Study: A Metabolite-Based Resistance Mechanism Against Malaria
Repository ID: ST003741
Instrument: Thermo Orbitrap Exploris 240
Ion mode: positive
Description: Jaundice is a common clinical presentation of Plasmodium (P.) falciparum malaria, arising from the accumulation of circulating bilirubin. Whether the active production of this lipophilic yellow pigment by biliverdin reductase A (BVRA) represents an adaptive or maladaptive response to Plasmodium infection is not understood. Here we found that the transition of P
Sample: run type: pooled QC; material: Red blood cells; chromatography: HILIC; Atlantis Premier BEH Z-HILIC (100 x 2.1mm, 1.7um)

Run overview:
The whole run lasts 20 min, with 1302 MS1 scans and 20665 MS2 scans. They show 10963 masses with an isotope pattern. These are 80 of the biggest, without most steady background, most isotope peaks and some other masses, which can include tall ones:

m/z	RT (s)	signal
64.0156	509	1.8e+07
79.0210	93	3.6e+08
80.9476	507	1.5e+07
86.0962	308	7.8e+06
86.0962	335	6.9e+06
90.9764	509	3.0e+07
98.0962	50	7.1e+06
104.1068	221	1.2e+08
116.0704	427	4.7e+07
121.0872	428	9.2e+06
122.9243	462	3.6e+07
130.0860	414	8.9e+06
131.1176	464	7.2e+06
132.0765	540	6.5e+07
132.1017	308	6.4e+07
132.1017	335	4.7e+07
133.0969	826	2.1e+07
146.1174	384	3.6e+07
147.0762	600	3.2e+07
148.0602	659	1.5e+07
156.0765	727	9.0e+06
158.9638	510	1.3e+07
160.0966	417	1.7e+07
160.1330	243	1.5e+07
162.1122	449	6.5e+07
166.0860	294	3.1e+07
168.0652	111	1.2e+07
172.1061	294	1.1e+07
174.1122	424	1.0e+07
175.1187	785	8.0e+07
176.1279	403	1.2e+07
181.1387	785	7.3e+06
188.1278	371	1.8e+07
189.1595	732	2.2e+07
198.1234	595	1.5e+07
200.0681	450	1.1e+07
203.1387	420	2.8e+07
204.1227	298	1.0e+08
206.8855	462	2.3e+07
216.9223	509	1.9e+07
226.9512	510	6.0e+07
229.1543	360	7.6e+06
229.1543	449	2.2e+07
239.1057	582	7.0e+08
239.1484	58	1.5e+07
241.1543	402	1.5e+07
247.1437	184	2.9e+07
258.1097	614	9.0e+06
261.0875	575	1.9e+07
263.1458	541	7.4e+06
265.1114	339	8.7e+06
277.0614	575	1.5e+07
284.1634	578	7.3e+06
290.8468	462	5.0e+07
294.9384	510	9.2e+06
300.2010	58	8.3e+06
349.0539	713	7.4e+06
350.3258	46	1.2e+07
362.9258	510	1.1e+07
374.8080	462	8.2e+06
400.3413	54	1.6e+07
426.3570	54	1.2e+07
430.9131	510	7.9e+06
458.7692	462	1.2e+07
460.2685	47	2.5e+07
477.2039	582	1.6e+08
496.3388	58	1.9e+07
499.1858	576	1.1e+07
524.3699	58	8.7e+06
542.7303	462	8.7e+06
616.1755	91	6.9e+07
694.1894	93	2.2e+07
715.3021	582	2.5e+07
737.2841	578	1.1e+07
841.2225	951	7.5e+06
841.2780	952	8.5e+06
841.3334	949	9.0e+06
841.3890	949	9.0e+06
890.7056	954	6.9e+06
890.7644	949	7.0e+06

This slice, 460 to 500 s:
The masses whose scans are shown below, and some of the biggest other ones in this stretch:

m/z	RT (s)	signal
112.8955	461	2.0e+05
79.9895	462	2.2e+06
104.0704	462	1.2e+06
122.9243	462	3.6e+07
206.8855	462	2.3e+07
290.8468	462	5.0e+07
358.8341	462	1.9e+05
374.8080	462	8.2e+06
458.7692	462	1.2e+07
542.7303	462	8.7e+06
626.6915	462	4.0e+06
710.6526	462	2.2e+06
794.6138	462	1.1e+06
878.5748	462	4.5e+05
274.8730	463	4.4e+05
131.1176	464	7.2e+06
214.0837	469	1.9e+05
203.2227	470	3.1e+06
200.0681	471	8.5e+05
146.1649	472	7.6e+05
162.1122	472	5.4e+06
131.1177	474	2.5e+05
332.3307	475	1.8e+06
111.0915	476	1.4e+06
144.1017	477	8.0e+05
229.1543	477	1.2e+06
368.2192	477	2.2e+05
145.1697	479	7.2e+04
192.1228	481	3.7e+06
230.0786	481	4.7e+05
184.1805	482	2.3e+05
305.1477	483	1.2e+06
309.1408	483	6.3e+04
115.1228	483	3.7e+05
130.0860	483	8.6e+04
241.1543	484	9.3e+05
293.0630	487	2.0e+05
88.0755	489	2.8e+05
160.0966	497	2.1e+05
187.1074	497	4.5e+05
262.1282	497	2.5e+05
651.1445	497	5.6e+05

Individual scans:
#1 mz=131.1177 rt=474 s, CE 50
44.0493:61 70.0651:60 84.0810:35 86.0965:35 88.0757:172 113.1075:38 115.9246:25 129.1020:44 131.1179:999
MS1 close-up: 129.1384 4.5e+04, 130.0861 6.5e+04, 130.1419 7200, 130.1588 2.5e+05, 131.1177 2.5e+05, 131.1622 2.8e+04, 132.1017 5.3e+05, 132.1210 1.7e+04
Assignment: Formula C6H14N2O, ion [M+H]+. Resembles 1-Piperazineethanol (OCCN1CCNCC1) but not peak for peak; possibly an isomer.
Fragment ions:
- 44.0493 C2H6N+ (C4H9NO lost)
- 70.0651 C4H8N+ (C2H7NO lost)
- 84.0810 C5H10N+ (CH5NO lost)
- 88.0757 C4H10NO+ (C2H5N lost)
- 113.1075 C6H13N2+ (H2O lost)
- 131.1179 C6H15N2O+ precursor

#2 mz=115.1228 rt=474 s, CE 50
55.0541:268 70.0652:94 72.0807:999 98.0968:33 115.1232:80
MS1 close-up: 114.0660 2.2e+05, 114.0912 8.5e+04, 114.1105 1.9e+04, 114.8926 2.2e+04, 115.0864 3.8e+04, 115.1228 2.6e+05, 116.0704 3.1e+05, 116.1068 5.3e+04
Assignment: Ion C6H15N2+, likely [M+H]+ of C6H14N2; structure open. (p = 0.74).
Fragment ions:
- 55.0541 C4H7+ (C2H8N2 lost)
- 70.0652 C4H8N+ (C2H7N lost)
- 72.0807 C4H10N+ (C2H5N lost)
- 115.1232 C6H15N2+ precursor
Candidates for C6H14N2 [M+H]+, with the chance of each:
- 2,4,5-trimethylimidazolidine, CC1NC(C)C(C)N1, p=0.05
- 2-methyl-1,3-diazepane, CC1NCCCCN1, p=0.04
- N'-ethenylbutane-1,4-diamine, C=CNCCCCN, p=0.04
- 2-(aziridin-1-yl)-2-methylpropan-1-amine, CC(C)(CN)N1CC1, p=0.03
- none of these, p=0.84

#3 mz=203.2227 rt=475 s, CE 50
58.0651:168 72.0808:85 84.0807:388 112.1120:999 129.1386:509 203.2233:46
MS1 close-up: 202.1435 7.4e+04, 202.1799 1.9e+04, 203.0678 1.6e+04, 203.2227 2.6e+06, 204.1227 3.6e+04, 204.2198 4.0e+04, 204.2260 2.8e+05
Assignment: Level 2: Spermine | C10H26N4 | [M+H]+ | NCCCNCCCCNCCCN. Class: Organic nitrogen compounds > Organonitrogen compounds.
Fragment ions:
- 58.0651 C3H8N+
- 72.0808 C4H10N+
- 84.0807 C5H10N+
- 129.1386 C7H17N2+ (piece *CCCCNCCCN)
- 203.2233 C10H27N4+ precursor

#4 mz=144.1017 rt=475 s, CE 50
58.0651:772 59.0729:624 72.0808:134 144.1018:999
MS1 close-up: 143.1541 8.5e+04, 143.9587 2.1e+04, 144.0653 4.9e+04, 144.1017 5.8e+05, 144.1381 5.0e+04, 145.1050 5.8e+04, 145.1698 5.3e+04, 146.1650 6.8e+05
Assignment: The ion is C7H14NO2+. (p = 1.00).
Fragment ions:
- 58.0651 C3H8N+ (C4H6O2 lost)
- 72.0808 C4H10N+ (C3H4O2 lost)
- 144.1018 C7H14NO2+ precursor
Candidates for C7H14NO2 [M]+, with the chance of each:
- trimethyl-(2-oxooxolan-3-yl)azanium, C[N+](C)(C)C1CCOC1=O, p=0.15
- 4-(trimethylammonio)but-2-enoate, C[N+](C)(C)CC=CC(=O)O, p=0.07
- none of these, p=0.78

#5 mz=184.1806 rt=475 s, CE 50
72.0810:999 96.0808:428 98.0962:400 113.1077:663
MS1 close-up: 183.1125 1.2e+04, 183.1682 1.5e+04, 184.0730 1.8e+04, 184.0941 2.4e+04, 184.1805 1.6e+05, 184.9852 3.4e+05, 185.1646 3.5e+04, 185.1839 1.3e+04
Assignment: Ion C10H22N3+, likely [M+H]+ of C10H21N3; structure open. (p = 0.91).
Fragment ions:
- 72.0810 C4H10N+
- 96.0808 C6H10N+ (C4H12N2 lost)
- 98.0962 C6H12N+ (C4H10N2 lost)
- 113.1077 C6H13N2+ (C4H9N lost)
Candidates for C10H21N3 [M+H]+, with the chance of each:
- N'-(3,4,5,6-tetrahydro-2H-azepin-7-yl)butane-1,4-diamine, NCCCCNC1=NCCCCC1, p=0.18
- none of these, p=0.82

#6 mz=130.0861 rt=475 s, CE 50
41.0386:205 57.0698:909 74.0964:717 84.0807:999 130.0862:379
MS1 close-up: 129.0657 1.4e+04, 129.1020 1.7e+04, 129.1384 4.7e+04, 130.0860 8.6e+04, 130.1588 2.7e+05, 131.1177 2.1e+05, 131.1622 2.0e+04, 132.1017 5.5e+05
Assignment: Ion C6H12NO2+, likely [M+H]+ of C6H11NO2; structure open. (p = 0.96).
Fragment ions:
- 41.0386 C3H5+ (C3H7NO2 lost)
- 57.0698 C4H9+ (C2H3NO2 lost)
- 74.0964 C4H12N+ (C2O2 lost)
- 84.0807 C5H10N+ (CH2O2 lost)
- 130.0862 C6H12NO2+ precursor
Candidates for C6H11NO2 [M+H]+, with the chance of each:
- Pipecolic acid, O=C(O)C1CCCCN1, p=0.21
- 2-imino-4-methylpentanoic acid, CC(C)CC(=N)C(=O)O, p=0.03
- none of these, p=0.76

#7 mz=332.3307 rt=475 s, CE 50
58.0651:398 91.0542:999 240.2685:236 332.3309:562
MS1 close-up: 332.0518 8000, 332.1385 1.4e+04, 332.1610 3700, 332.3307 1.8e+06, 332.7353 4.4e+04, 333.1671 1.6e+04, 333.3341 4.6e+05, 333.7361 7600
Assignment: [M]+ of C23H42N: Benzyl-dimethyl-tetradecylammonium, CCCCCCCCCCCCCC[N+](C)(C)Cc1ccccc1, or an isomer much like it. (p = 0.96).
Fragment ions:
- 58.0651 C3H8N+
- 91.0542 C7H7+
- 240.2685 C16H34N+ (C7H8 lost)
- 332.3309 C23H42N+ precursor

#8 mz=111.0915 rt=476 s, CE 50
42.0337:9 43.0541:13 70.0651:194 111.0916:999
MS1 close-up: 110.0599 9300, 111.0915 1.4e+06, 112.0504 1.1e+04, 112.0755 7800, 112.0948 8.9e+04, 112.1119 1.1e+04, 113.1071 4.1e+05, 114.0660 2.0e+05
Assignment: The ion is C6H11N2+. (p = 0.99).
Fragment ions:
- 42.0337 C2H4N+ (C4H7N lost)
- 43.0541 C3H7+ (C3H4N2 lost)
- 70.0651 C4H8N+ (C2H3N lost)
- 111.0916 C6H11N2+ precursor

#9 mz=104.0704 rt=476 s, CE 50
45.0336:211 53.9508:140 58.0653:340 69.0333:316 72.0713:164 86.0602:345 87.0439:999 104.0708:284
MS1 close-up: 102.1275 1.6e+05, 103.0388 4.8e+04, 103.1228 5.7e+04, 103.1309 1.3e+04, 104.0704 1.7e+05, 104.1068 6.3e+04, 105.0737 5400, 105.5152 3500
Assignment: Level 3: C4H9NO2 | [M+H]+ | gamma-Aminobutyric acid or isomer | NCCCC(=O)O Could also be 3-aminoisobutanoic acid (CC(CN)C(=O)O). Compound class: Organic acids and derivatives / Carboxylic acids and derivatives.
Fragment ions:
- 45.0336 C2H5O+ (C2H5NO lost)
- 58.0653 C3H8N+ (CH2O2 lost)
- 69.0333 C4H5O+ (H2O + NH3 lost)
- 86.0602 C4H8NO+ (H2O lost)
- 87.0439 C4H7O2+ (NH3 lost)
- 104.0708 C4H10NO2+ precursor

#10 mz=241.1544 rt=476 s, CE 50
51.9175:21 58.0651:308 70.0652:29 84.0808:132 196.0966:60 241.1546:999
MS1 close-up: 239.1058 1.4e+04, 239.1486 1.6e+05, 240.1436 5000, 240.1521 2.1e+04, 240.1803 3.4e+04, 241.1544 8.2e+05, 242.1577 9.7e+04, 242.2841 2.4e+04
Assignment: The ion is C12H21N2O3+. (p = 0.99).
Fragment ions:
- 58.0651 C3H8N+
- 70.0652 C4H8N+
- 84.0808 C5H10N+
- 196.0966 C10H14NO3+ (C2H7N lost)
- 241.1546 C12H21N2O3+ precursor

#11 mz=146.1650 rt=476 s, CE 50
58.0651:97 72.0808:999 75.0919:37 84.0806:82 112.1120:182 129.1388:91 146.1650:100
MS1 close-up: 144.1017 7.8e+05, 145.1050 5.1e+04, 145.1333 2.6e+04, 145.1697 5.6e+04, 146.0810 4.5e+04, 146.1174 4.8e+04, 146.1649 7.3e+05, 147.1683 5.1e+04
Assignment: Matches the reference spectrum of spermidine. Formula C7H19N3, ion [M+H]+, structure NCCCCNCCCN. Isomers are not excluded. Belongs to Organonitrogen compounds.
Fragment ions:
- 58.0651 C3H8N+ (C4H12N2 lost)
- 72.0808 C4H10N+ (piece *CCCCN)
- 75.0919 C3H11N2+ (C4H9N lost)
- 129.1388 C7H17N2+ (NH3 lost)
- 146.1650 C7H20N3+ precursor

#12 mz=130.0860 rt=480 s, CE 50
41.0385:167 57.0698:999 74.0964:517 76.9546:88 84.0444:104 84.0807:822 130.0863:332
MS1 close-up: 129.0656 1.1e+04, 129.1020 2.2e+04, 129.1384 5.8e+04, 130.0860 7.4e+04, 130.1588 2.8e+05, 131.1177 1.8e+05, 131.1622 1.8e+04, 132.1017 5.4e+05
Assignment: Ion C6H12NO2+, likely [M+H]+ of C6H11NO2; structure open. (p = 0.89) The spectrum may be mixed.
Fragment ions:
- 41.0385 C3H5+ (C3H7NO2 lost)
- 57.0698 C4H9+ (C2H3NO2 lost)
- 74.0964 C4H12N+ (C2O2 lost)
- 84.0444 C4H6NO+ (C2H6O lost)
- 84.0807 C5H10N+ (CH2O2 lost)
- 130.0863 C6H12NO2+ precursor
Candidates for C6H11NO2 [M+H]+, with the chance of each:
- Pipecolic acid, O=C(O)C1CCCCN1, p=0.35
- N-(2-methylpropyl)-2-oxoacetamide, CC(C)CNC(=O)C=O, p=0.04
- none of these, p=0.61

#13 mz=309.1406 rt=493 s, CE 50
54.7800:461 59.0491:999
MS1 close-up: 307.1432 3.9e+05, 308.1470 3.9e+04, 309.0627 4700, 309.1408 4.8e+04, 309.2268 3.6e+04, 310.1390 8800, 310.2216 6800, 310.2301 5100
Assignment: Tentative composition C13H22N2NaO5+. Another ion of the same compound would help confirm this. (p = 0.70) The spectrum may be mixed.
Fragment ions:
- 59.0491 C3H7O+

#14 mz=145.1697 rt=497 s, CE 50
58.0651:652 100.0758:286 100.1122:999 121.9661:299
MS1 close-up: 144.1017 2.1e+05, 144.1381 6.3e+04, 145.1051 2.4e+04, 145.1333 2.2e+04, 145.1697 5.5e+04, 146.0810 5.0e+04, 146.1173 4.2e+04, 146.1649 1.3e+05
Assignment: Ion C8H21N2+, likely [M+H]+ of C8H20N2; structure open. (p = 0.98). Class: Organonitrogen compounds.
Fragment ions:
- 58.0651 C3H8N+ (C5H13N lost)
- 100.1122 C6H14N+ (C2H7N lost)
Candidates for C8H20N2 [M+H]+, with the chance of each:
- 1-N,1-N,3-N,3-N-tetramethylbutane-1,3-diamine, CC(CCN(C)C)N(C)C, p=0.12
- 1-N,3-N-diethylbutane-1,3-diamine, CCNCCC(C)NCC, p=0.03
- none of these, p=0.85

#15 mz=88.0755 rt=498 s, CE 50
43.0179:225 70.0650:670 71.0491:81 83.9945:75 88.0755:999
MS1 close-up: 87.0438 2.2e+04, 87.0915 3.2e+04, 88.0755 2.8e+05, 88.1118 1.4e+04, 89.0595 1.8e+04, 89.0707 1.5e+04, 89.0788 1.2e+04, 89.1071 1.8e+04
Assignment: The ion is C4H10NO+. May be an in-source fragment. (p = 1.00).
Fragment ions:
- 43.0179 C2H3O+ (C2H7N lost)
- 70.0650 C4H8N+ (H2O lost)
- 71.0491 C4H7O+ (NH3 lost)
- 88.0755 C4H10NO+ precursor

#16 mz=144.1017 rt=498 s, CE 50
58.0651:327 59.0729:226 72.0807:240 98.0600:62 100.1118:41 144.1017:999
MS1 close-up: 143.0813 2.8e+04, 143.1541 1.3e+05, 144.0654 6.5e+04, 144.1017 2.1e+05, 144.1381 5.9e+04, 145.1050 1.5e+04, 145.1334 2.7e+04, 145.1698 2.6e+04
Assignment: The ion is C7H14NO2+. (p = 1.00).
Fragment ions:
- 58.0651 C3H8N+ (C4H6O2 lost)
- 72.0807 C4H10N+ (C3H4O2 lost)
- 98.0600 C5H8NO+ (C2H6O lost)
- 100.1118 C6H14N+ (CO2 lost)
- 144.1017 C7H14NO2+ precursor

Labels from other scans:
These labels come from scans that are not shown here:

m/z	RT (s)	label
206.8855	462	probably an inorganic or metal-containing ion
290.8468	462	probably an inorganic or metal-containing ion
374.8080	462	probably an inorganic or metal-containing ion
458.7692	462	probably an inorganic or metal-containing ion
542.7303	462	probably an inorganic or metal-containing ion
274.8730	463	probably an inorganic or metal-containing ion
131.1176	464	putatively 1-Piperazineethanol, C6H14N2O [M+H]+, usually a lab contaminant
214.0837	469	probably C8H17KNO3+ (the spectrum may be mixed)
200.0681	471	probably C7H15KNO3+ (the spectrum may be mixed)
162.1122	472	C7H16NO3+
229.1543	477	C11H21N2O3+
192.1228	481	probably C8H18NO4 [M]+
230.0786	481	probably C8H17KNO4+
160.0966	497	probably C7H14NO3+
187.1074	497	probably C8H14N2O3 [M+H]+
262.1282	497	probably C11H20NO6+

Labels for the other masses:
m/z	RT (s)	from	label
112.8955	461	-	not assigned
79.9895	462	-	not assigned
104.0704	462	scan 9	tentatively gamma-Aminobutyric acid or an isomer, C4H9NO2 [M+H]+
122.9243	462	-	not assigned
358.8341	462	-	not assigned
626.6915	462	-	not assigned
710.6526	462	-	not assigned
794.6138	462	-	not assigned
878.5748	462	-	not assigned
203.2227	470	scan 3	putatively Spermine, C10H26N4 [M+H]+
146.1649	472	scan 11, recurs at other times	putatively spermidine, C7H19N3 [M+H]+ (perhaps background, or a peak's tail)
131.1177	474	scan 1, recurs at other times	tentatively 1-Piperazineethanol or an isomer, C6H14N2O [M+H]+, usually a lab contaminant (perhaps background, or a peak's tail)
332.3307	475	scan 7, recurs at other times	Benzyl-dimethyl-tetradecylammonium or an isomer, C23H42N [M]+, usually a lab contaminant (perhaps background, or a peak's tail)
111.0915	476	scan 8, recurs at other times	C6H11N2+ (perhaps background, or a peak's tail)
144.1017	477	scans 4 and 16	C7H14NO2+
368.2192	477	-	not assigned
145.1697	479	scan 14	probably C8H20N2 [M+H]+
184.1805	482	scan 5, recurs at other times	probably C10H21N3 [M+H]+ (perhaps background, or a peak's tail)
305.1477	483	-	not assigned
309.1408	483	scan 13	tentatively C13H22N2NaO5+ (the spectrum may be mixed)
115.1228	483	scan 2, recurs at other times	probably C6H14N2 [M+H]+ (perhaps background, or a peak's tail)
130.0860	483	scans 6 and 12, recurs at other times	probably C6H11NO2 [M+H]+ (perhaps background, or a peak's tail)
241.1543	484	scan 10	C12H21N2O3+
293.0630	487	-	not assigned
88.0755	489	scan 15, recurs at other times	C4H10NO+ (perhaps background, or a peak's tail)
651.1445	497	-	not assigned